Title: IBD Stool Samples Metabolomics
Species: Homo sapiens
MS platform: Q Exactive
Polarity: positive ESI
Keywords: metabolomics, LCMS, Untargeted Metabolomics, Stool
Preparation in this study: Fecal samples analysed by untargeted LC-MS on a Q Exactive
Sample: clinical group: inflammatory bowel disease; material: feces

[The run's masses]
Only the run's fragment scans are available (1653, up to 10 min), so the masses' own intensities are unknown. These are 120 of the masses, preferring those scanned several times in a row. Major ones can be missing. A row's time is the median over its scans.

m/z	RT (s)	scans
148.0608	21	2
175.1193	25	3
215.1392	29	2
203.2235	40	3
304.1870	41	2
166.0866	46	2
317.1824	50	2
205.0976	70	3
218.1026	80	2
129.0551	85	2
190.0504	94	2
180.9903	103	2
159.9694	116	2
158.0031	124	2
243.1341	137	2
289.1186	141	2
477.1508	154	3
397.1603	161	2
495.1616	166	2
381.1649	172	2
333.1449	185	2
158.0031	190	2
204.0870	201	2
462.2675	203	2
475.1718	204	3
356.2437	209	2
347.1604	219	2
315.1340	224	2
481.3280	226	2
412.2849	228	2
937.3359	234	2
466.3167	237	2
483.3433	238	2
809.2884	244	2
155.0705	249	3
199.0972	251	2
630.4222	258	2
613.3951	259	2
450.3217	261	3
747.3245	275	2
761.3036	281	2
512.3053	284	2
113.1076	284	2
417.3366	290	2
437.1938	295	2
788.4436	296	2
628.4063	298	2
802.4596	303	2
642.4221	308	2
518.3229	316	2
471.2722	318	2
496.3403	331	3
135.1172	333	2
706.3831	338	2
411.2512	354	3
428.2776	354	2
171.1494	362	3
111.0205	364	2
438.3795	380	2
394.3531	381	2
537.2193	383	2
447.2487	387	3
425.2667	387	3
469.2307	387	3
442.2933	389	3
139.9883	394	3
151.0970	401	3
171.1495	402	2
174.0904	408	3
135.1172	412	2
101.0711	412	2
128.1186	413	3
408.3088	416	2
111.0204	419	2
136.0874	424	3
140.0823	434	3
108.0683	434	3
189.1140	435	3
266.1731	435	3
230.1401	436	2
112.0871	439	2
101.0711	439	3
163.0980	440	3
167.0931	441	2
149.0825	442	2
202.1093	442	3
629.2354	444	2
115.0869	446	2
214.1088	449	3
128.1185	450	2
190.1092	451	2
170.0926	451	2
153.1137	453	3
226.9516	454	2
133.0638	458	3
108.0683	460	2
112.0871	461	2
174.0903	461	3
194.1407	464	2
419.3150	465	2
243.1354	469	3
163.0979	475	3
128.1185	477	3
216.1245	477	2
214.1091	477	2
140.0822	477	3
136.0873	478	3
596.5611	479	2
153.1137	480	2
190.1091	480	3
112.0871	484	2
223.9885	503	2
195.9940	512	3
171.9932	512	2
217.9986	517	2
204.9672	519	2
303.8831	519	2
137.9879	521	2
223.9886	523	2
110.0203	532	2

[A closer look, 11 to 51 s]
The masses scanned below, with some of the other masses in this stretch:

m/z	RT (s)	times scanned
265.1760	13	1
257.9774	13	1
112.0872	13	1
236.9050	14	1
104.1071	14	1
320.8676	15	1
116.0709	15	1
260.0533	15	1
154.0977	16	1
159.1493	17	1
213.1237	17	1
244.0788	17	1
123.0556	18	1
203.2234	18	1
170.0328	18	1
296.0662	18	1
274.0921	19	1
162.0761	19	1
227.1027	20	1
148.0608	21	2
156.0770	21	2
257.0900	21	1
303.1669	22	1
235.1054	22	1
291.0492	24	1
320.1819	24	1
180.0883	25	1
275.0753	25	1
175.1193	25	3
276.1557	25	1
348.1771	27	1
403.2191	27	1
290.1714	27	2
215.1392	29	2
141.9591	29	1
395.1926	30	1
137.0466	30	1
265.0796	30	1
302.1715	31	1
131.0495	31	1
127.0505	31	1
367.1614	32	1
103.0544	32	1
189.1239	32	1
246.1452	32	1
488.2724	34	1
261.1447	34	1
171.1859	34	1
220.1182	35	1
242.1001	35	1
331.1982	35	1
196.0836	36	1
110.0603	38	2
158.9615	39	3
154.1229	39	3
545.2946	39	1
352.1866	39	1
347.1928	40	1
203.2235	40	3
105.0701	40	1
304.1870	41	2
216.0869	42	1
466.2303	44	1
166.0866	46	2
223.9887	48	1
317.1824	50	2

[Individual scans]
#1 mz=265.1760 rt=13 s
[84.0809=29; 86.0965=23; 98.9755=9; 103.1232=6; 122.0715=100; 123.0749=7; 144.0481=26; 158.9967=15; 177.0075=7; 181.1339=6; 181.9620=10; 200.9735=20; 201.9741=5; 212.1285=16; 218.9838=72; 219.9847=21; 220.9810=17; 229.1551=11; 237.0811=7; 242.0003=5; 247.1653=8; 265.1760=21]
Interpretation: Ion C11H25N2O5+, likely [M+H]+ of C11H24N2O5; structure open.

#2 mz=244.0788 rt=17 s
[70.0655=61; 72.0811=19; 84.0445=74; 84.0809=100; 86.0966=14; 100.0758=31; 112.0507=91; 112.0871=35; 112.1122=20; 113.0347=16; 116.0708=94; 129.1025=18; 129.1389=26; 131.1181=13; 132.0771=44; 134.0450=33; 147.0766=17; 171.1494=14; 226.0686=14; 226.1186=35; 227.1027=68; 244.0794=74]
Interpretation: Ion C8H15NNaO6+, likely [M+Na]+ of C8H15NO6; structure open.
Ranked candidates for C8H15NO6 [M+Na]+: N-acetylglucosamine, CC(=O)NC1C(O)OC(CO)C(O)C1O 0.25; CN(C=O)C1C(O)OC(CO)C(O)C1O 0.14; N-Acetyl-D-Mannosamine, CC(=O)NC(C=O)C(O)C(O)C(O)CO 0.09; something else 0.52
Peak formulas, by exact mass: m/z 70.0655 C4H8N+ (C4H7NaO6 lost); m/z 72.0811 C4H10N+ (C4H5NaO6 lost); m/z 84.0445 C4H6NO+ (C4H9NaO5 lost); m/z 84.0809 C5H10N+ (C3H5NaO6 lost); m/z 86.0966 C5H12N+ (C3H3NaO6 lost); m/z 100.0758 C5H10NO+ (C3H5NaO5 lost); m/z 116.0708 C5H10NO2+ (C3H5NaO4 lost); m/z 134.0450 C4H8NO4+ (C4H7NaO2 lost); m/z 226.0686 C8H13NNaO5+ (H2O lost); m/z 244.0794 C8H15NNaO6+ (precursor)

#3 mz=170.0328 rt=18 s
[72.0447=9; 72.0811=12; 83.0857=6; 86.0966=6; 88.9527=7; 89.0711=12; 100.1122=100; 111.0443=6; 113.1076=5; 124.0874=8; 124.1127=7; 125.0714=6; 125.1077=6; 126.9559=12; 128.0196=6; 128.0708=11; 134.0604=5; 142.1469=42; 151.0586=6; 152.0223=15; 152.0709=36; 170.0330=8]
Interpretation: Tentative composition C4H9KN3O2+. This ion alone may not settle the call. Some main peaks are unassigned, so the spectrum may be mixed.

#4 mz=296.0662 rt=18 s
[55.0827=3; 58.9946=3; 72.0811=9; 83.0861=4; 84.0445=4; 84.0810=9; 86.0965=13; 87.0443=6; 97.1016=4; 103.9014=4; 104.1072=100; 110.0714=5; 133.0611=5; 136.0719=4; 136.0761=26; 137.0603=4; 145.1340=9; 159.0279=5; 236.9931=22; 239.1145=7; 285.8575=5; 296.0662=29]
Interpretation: [M+K]+ of C8H20NO6P, probably Glycero-3-phosphocholine, C[N+](C)(C)CCOP(=O)([O-])OCC(O)CO. Class: Glycerophospholipids.
Ranked candidates for C8H20NO6P [M+K]+: Glycero-3-phosphocholine, C[N+](C)(C)CCOP(=O)([O-])OCC(O)CO 0.89; something else 0.11
Peak formulas, by exact mass: m/z 72.0811 C4H10N+; m/z 83.0861 C6H11+; m/z 84.0445 C4H6NO+; m/z 84.0810 C5H10N+; m/z 86.0965 C5H12N+; m/z 87.0443 C4H7O2+; m/z 97.1016 C7H13+; m/z 104.1072 C5H14NO+ choline; m/z 136.0761 C8H10NO+; m/z 137.0603 C8H9O2+; m/z 236.9931 C5H11KO6P+ (C3H9N lost); m/z 296.0662 C8H20KNO6P+ (precursor)

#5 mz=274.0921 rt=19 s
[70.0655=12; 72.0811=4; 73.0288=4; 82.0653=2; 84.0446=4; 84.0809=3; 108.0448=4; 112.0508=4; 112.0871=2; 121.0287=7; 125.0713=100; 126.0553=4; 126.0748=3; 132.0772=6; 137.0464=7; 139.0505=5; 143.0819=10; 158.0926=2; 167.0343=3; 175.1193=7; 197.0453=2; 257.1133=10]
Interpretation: Ion formula C11H16NO7+; adduct and structure open. A better scan would help confirm this. Some main peaks are unassigned, so the spectrum may be mixed.

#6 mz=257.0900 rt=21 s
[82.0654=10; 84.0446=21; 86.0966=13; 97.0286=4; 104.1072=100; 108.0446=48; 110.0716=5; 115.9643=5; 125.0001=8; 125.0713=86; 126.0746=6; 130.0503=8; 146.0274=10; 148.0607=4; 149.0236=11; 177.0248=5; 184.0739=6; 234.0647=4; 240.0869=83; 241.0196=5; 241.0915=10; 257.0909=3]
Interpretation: Fragments with one fitting formula: 130.0503 C5H8NO3+, 125.0713 C6H9N2O+, 110.0716 C5H8N3+, 108.0446 C6H6NO+, 104.1072 C5H14NO+, 86.0966 C5H12N+, 84.0446 C4H6NO+, 82.0654 C5H8N+. Ranked ion formulas (unconfirmed): C7H18N2O6P+, score 0.09. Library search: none.

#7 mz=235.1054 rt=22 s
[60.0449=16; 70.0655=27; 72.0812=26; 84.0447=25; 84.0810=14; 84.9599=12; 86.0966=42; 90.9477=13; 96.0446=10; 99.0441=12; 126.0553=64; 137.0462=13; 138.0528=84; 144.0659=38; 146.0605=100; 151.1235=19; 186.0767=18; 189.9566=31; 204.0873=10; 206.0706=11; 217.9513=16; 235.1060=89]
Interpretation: Ion C10H16N2NaO3+, likely [M+Na]+ of C10H16N2O3; structure open. Class: Carboxylic acids and derivatives. This ion alone may not settle the call.
Peak formulas, by exact mass: m/z 60.0449 C2H6NO+ (C8H10NNaO2 lost); m/z 70.0655 C4H8N+ (C6H8NNaO3 lost); m/z 72.0812 C4H10N+ (C6H6NNaO3 lost); m/z 84.0447 C4H6NO+ (C6H10NNaO2 lost); m/z 84.0810 C5H10N+ (C5H6NNaO3 lost); m/z 86.0966 C5H12N+ (C5H4NNaO3 lost); m/z 96.0446 C5H6NO+ (C5H10NNaO2 lost); m/z 99.0441 C5H7O2+ (C5H9N2NaO lost); m/z 126.0553 C6H8NO2+ (C4H8NNaO lost); m/z 138.0528 C5H9NNaO2+ (C5H7NO lost); m/z 144.0659 C6H10NO3+ (C4H6NNa lost); m/z 146.0605 C9H8NO+; m/z 151.1235 C9H15N2+ (CHNaO3 lost); m/z 204.0873 C9H13N2NaO2+•; m/z 235.1060 C10H16N2NaO3+ (precursor)

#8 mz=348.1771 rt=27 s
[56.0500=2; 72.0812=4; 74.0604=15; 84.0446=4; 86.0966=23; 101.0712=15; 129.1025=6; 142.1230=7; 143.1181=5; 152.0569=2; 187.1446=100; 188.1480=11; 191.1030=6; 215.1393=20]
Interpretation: [M+H]+ of C14H25N3O7; a weak lead is Ile-Thr-Asp, CCC(C)C(N)C(=O)NC(C(=O)NC(CC(=O)O)C(=O)O)C(C)O or something close to it. Class: Polypeptides.
Peak formulas, by exact mass: m/z 74.0604 C3H8NO+; m/z 86.0966 C5H12N+; m/z 101.0712 C4H9N2O+; m/z 129.1025 C6H13N2O+; m/z 142.1230 C8H16NO+; m/z 143.1181 C7H15N2O+; m/z 187.1446 C9H19N2O2+ (C5H7NO5 lost); m/z 191.1030 C7H15N2O4+ (C7H11NO3 lost); m/z 215.1393 C10H19N2O3+ (C4H7NO4 lost)

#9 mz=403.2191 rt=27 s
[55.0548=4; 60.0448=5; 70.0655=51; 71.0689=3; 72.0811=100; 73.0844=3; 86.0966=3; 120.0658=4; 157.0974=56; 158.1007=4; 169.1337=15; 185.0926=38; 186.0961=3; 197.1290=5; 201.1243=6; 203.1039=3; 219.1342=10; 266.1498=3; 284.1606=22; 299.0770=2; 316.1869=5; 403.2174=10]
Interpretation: Ion C17H31N4O7+, likely [M+H]+ of C17H30N4O7; structure open.
Ranked candidates for C17H30N4O7 [M+H]+: CC(C)C(NC(=O)C1CCCN1C(=O)C(N)CO)C(=O)NC(C(=O)O)C(C)O (in silico) 0.13; something else 0.87
Peak formulas, by exact mass: m/z 60.0448 C2H6NO+; m/z 70.0655 C4H8N+; m/z 72.0811 C4H10N+; m/z 120.0658 C4H10NO3+; m/z 157.0974 C7H13N2O2+; m/z 169.1337 C9H17N2O+; m/z 185.0926 C8H13N2O3+; m/z 197.1290 C10H17N2O2+; m/z 201.1243 C9H17N2O3+; m/z 219.1342 C9H19N2O4+ (C8H12N2O3 lost); m/z 284.1606 C13H22N3O4+ (C4H9NO3 lost); m/z 316.1869 C14H26N3O5+ (C3H5NO2 lost); m/z 403.2174 C17H31N4O7+ (precursor)

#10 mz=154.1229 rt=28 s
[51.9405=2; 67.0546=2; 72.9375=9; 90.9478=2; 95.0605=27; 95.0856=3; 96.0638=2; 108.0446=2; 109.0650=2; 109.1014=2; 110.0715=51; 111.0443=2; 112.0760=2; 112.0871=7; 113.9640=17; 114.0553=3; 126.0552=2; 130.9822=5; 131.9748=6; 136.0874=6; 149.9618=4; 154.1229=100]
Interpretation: Tentative composition C9H16NO+.

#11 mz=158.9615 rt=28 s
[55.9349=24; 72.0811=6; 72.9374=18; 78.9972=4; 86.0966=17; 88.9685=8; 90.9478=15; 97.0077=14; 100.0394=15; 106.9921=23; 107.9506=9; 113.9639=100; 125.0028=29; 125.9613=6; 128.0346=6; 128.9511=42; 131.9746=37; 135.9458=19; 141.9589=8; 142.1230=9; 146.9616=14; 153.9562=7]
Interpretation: Reads as salt cluster ion.

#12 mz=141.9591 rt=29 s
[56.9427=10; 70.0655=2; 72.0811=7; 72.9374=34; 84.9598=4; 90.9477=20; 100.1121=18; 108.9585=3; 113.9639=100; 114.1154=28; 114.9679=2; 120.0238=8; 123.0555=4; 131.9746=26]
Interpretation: Reads as inorganic or metal-containing ion.

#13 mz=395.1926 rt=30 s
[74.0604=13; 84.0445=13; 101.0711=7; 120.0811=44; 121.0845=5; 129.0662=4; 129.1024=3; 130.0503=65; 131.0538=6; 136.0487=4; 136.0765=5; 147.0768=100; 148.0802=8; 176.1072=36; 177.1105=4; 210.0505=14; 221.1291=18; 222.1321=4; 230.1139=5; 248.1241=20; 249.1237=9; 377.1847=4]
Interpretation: [M+H]+ of C18H26N4O6; a weak lead is Thr-Phe-Gln, CC(O)C(N)C(=O)NC(Cc1ccccc1)C(=O)NC(CCC(N)=O)C(=O)O or something close to it. Class: Polypeptides.
Peak formulas, by exact mass: m/z 74.0604 C3H8NO+; m/z 84.0445 C4H6NO+; m/z 101.0711 C4H9N2O+; m/z 120.0811 C8H10N+; m/z 130.0503 C5H8NO3+; m/z 136.0765 C8H10NO+; m/z 147.0768 C5H11N2O3+; m/z 176.1072 C11H14NO+; m/z 210.0505 C8H8N3O4+ (C10H19NO2 lost); m/z 221.1291 C12H17N2O2+ (C6H10N2O4 lost); m/z 230.1139 C9H16N3O4+ (C9H11NO2 lost); m/z 248.1241 C9H18N3O5+ (C9H9NO lost); m/z 249.1237 C13H17N2O3+ (C5H10N2O3 lost)

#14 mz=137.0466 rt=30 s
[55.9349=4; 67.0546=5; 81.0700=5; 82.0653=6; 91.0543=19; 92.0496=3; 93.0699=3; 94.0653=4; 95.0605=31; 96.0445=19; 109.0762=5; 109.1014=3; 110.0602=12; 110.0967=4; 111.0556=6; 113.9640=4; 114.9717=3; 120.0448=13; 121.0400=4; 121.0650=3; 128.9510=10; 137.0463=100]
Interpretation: Tentative composition C5H5N4O+.

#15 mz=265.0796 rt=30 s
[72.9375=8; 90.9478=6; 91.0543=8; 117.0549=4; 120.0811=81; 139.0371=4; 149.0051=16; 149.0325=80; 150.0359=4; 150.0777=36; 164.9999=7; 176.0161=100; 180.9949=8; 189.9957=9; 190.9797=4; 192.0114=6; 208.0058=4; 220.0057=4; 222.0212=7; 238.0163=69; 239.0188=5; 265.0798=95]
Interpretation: Ion formula C10H14N2NaO5+; adduct and structure open.

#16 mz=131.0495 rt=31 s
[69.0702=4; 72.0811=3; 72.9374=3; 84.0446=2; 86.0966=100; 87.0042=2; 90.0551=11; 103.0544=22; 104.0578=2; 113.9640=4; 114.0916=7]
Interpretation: Losses from the precursor: CO to 103.0544. Fragments with one fitting formula: 103.0544 C8H7+. Formula: undetermined. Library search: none.

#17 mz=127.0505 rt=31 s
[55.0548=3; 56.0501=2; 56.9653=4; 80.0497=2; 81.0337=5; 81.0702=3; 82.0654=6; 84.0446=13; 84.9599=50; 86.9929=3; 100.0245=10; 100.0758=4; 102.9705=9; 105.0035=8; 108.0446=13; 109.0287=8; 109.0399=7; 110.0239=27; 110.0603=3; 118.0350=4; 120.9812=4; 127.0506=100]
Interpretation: [M+H]+ of C5H6N2O2, probably Thymine, Cc1cnc(O)nc1O.

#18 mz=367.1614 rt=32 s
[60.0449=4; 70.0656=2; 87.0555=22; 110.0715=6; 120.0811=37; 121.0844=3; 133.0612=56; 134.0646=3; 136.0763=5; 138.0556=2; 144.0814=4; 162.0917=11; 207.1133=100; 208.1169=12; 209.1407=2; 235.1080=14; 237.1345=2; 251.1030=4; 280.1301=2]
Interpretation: [M+H]+ of C16H22N4O6; a weak lead is Ser-Phe-Asn, NC(=O)CC(NC(=O)C(Cc1ccccc1)NC(=O)C(N)CO)C(=O)O or something close to it. Class: Polypeptides.
Peak formulas, by exact mass: m/z 87.0555 C3H7N2O+; m/z 110.0715 C5H8N3+; m/z 120.0811 C8H10N+; m/z 133.0612 C4H9N2O3+; m/z 136.0763 C8H10NO+; m/z 144.0814 C10H10N+; m/z 162.0917 C10H12NO+; m/z 207.1133 C11H15N2O2+ (C5H8N2O4 lost); m/z 235.1080 C12H15N2O3+ (C4H8N2O3 lost)

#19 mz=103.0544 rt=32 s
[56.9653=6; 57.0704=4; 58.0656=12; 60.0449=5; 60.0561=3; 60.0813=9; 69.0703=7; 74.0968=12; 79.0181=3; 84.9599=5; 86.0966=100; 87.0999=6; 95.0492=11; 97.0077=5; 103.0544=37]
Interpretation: Formula: undetermined. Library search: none.

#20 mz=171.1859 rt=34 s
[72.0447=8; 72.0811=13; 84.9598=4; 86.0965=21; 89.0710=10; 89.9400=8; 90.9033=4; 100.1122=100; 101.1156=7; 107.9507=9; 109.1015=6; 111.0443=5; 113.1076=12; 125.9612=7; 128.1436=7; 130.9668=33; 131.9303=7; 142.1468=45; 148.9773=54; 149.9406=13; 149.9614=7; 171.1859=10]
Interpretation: Ion C10H23N2+, likely [M+H]+ of C10H22N2; structure open.
Peak formulas, by exact mass: m/z 72.0811 C4H10N+ (C6H13N lost); m/z 86.0965 C5H12N+ (C5H11N lost); m/z 100.1122 C6H14N+ (C4H9N lost); m/z 113.1076 C6H13N2+ (C4H10 lost); m/z 128.1436 C8H18N+ (C2H5N lost); m/z 171.1859 C10H23N2+ (precursor)

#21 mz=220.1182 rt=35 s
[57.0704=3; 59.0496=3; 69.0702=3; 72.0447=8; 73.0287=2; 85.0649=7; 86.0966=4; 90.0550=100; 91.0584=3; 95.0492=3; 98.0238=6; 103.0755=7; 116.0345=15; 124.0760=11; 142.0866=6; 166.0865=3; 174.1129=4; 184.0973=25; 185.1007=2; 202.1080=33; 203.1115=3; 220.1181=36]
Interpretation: pantothenic acid, C9H17NO5, [M+H]+, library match (level 2). SMILES CC(C)(CO)C(O)C(=O)NCCC(=O)O. Compound class: Organic oxygen compounds > Organooxygen compounds.
Peak formulas, by exact mass: m/z 57.0704 C4H9+ (C5H9NO5 lost); m/z 59.0496 C3H7O+ (C6H11NO4 lost); m/z 69.0702 C5H9+ (C4H9NO5 lost); m/z 72.0447 C3H6NO+ (C6H12O4 lost); m/z 73.0287 C3H5O2+ (C6H13NO3 lost); m/z 85.0649 C5H9O+ (C4H9NO4 lost); m/z 86.0966 C5H12N+ (C4H6O5 lost); m/z 90.0550 C3H8NO2+ (C6H10O3 lost); m/z 95.0492 C6H7O+; m/z 98.0238 C4H4NO2+; m/z 103.0755 C5H11O2+ (C4H7NO3 lost); m/z 116.0345 C4H6NO3+ (C5H12O2 lost); m/z 124.0760 C7H10NO+; m/z 142.0866 C7H12NO2+ (C2H6O3 lost); m/z 166.0865 C9H12NO2+ (3 H2O lost); m/z 174.1129 C8H16NO3+ (CH2O2 lost); m/z 184.0973 C9H14NO3+ (2 H2O lost); m/z 202.1080 C9H16NO4+ (H2O lost); m/z 220.1181 C9H18NO5+ (precursor)

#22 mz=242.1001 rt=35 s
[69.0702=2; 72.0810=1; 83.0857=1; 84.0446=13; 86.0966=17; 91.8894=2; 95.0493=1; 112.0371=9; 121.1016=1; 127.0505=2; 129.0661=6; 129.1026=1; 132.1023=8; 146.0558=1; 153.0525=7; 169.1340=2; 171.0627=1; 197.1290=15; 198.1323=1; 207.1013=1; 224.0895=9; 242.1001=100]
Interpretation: Elutes with scan 21, and together they fit one molecule, C9H17NO5, as [M+H]+ there and [M+Na]+ here. Tentatively pantothenic acid, CC(C)(CO)C(O)C(=O)NCCC(=O)O (C9H17NO5, [M+Na]+).
Ranked candidates for C9H17NO5 [M+Na]+: pantothenic acid, CC(C)(CO)C(O)C(=O)NCCC(=O)O 0.59; something else 0.41
Peak formulas, by exact mass: m/z 69.0702 C5H9+ (C4H8NNaO5 lost); m/z 72.0810 C4H10N+ (C5H7NaO5 lost); m/z 83.0857 C6H11+ (C3H6NNaO5 lost); m/z 84.0446 C4H6NO+ (C5H11NaO4 lost); m/z 86.0966 C5H12N+ (C4H5NaO5 lost); m/z 95.0493 C6H7O+; m/z 112.0371 C3H7NNaO2+ (C6H10O3 lost); m/z 121.1016 C9H13+; m/z 132.1023 C6H14NO2+ (C3H3NaO3 lost); m/z 153.0525 C6H10NaO3+ (C3H7NO2 lost); m/z 171.0627 C6H12NaO4+ (C3H5NO lost); m/z 224.0895 C9H15NNaO4+ (H2O lost); m/z 242.1001 C9H17NNaO5+ (precursor)

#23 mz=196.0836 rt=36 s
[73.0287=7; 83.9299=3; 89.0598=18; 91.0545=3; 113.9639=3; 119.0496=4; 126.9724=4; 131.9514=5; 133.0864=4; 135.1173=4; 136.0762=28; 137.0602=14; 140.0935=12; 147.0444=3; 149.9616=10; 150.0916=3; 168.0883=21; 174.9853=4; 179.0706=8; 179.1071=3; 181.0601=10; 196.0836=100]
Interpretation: Losses from the precursor: CO to 168.0883. Fragments with one fitting formula: 168.0883 C6H10N5O+, 150.0916 C9H12NO+, 140.0935 C5H10N5+, 137.0602 C8H9O2+, 136.0762 C8H10NO+, 133.0864 C6H13O3+, 91.0545 C7H7+, 89.0598 C4H9O2+, 73.0287 C3H5O2+. Formula: undetermined. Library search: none.

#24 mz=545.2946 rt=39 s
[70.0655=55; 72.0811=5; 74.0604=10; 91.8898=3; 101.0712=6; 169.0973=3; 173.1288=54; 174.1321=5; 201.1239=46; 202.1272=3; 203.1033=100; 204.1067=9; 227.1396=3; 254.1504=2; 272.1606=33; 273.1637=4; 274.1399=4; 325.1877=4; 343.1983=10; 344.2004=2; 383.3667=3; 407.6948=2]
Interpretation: Ion C23H41N6O9+, likely [M+H]+ of C23H40N6O9; structure open. Class: Polypeptides.
Ranked candidates for C23H40N6O9 [M+H]+: CC(NC(=O)C(NC(=O)C(N)C(C)O)C(C)C)C(=O)NC(C)C(=O)N1CCCC1C(=O)NC(CO)C(=O)O 0.46; something else 0.54
Peak formulas, by exact mass: m/z 70.0655 C4H8N+; m/z 72.0811 C4H10N+; m/z 74.0604 C3H8NO+; m/z 101.0712 C4H9N2O+; m/z 173.1288 C8H17N2O2+; m/z 201.1239 C9H17N2O3+; m/z 203.1033 C8H15N2O4+; m/z 272.1606 C12H22N3O4+; m/z 274.1399 C11H20N3O5+; m/z 325.1877 C15H25N4O4+; m/z 343.1983 C15H27N4O5+

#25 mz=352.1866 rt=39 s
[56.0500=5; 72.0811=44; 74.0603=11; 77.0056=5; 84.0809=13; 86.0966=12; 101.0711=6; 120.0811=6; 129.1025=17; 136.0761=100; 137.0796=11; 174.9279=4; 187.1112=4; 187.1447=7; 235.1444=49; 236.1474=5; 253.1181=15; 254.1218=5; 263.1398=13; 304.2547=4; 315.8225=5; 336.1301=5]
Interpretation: [M+H]+ of C17H25N3O5; a weak lead is Tyr-Val-Ala, CC(NC(=O)C(NC(=O)C(N)Cc1ccc(O)cc1)C(C)C)C(=O)O or something close to it.
Ranked candidates for C17H25N3O5 [M+H]+: Tyr-Val-Ala, CC(NC(=O)C(NC(=O)C(N)Cc1ccc(O)cc1)C(C)C)C(=O)O 0.13; Tyr-Ala-Val, CC(NC(=O)C(N)Cc1ccc(O)cc1)C(=O)NC(C(=O)O)C(C)C 0.12; Val-Tyr-Ala, CC(NC(=O)C(Cc1ccc(O)cc1)NC(=O)C(N)C(C)C)C(=O)O 0.03; something else 0.72
Peak formulas, by exact mass: m/z 56.0500 C3H6N+; m/z 72.0811 C4H10N+; m/z 74.0603 C3H8NO+; m/z 84.0809 C5H10N+; m/z 86.0966 C5H12N+; m/z 101.0711 C4H9N2O+; m/z 120.0811 C8H10N+; m/z 129.1025 C6H13N2O+; m/z 136.0761 C8H10NO+; m/z 187.1447 C9H19N2O2+ (C8H7NO3 lost); m/z 235.1444 C13H19N2O2+ (C4H7NO3 lost); m/z 253.1181 C12H17N2O4+ (C5H9NO lost); m/z 263.1398 C14H19N2O3+ (C3H7NO2 lost)

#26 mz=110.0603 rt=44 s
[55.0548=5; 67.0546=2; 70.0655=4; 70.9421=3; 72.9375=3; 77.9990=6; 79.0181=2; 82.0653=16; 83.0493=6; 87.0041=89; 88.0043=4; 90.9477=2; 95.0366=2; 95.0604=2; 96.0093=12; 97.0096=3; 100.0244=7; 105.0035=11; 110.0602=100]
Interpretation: Tentative composition C6H8NO+. A better scan would help confirm this.

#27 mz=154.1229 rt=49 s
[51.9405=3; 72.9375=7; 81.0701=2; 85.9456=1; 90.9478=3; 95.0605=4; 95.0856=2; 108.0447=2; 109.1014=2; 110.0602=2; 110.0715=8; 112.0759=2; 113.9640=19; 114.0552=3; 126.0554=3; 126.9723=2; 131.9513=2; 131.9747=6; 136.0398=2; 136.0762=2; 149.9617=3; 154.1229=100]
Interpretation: Tentative composition C9H16NO+. A better scan would help confirm this.

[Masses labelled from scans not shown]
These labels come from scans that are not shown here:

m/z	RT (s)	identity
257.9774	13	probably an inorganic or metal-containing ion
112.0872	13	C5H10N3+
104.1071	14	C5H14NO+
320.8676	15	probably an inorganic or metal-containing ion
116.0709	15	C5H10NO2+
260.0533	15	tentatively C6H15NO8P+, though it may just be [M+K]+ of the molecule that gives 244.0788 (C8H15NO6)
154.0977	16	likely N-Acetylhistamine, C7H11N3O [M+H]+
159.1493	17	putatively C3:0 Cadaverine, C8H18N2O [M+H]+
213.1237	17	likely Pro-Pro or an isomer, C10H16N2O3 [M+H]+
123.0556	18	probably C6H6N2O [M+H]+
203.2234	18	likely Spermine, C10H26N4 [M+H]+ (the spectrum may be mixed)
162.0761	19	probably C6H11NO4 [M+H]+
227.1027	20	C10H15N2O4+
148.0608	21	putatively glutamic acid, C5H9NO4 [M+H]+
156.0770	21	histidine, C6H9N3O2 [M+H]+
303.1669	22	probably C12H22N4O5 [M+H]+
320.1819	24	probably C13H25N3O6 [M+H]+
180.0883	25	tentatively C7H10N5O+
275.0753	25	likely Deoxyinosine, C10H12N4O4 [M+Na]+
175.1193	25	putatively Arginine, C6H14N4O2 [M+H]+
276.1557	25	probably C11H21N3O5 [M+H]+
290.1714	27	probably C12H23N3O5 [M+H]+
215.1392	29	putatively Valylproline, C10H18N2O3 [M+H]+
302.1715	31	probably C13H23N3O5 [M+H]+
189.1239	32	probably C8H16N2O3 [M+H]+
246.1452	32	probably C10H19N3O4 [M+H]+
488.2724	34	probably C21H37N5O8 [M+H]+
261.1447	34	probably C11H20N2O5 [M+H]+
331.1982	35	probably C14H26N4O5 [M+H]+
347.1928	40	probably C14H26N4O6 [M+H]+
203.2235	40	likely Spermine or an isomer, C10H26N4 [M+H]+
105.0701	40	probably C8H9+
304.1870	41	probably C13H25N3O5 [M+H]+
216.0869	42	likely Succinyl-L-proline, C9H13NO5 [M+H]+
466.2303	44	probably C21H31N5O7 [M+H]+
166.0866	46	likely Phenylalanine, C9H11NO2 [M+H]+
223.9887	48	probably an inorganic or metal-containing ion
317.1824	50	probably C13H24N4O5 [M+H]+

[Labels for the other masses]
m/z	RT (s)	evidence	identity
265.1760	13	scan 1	probably C11H24N2O5 [M+H]+
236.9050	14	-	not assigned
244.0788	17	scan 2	probably C8H15NO6 [M+Na]+
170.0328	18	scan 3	tentatively C4H9KN3O2+ (the spectrum may be mixed)
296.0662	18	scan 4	likely Glycero-3-phosphocholine, C8H20NO6P [M+K]+
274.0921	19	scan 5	probably C11H16NO7+ (the spectrum may be mixed)
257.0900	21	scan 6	not assigned
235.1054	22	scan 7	probably C10H16N2O3 [M+Na]+
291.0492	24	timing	probably [M+K]+ of the molecule that gives 275.0753 (likely Deoxyinosine)
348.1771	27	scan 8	tentatively Ile-Thr-Asp or an isomer, C14H25N3O7 [M+H]+
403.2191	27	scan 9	probably C17H30N4O7 [M+H]+
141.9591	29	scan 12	probably an inorganic or metal-containing ion
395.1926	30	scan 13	tentatively Thr-Phe-Gln or an isomer, C18H26N4O6 [M+H]+
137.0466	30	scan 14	tentatively C5H5N4O+
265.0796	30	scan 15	probably C10H14N2NaO5+
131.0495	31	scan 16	not assigned
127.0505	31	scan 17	likely Thymine, C5H6N2O2 [M+H]+
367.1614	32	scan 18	tentatively Ser-Phe-Asn or an isomer, C16H22N4O6 [M+H]+
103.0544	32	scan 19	not assigned
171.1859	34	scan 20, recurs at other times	probably C10H22N2 [M+H]+ (perhaps background, or a peak's tail)
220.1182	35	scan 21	putatively pantothenic acid, C9H17NO5 [M+H]+
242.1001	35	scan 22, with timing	probably [M+Na]+ of the molecule that gives 220.1182 (putatively pantothenic acid)
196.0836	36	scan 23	not assigned
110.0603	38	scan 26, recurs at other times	tentatively C6H8NO+ (perhaps background, or a peak's tail)
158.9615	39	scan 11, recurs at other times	probably a salt cluster ion (perhaps background, or a peak's tail)
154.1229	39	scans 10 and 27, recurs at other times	tentatively C9H16NO+ (perhaps background, or a peak's tail)
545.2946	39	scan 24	probably C23H40N6O9 [M+H]+
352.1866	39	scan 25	tentatively Tyr-Val-Ala or an isomer, C17H25N3O5 [M+H]+

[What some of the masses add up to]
- At 25 s, 2 masses probably come from one molecule, likely Deoxyinosine (C10H12N4O4): 275.0753 [M+Na]+ and 291.0492 [M+K]+.
- At 35 s, 2 masses probably come from one molecule, putatively pantothenic acid (C9H17NO5): 220.1182 [M+H]+ and 242.1001 [M+Na]+.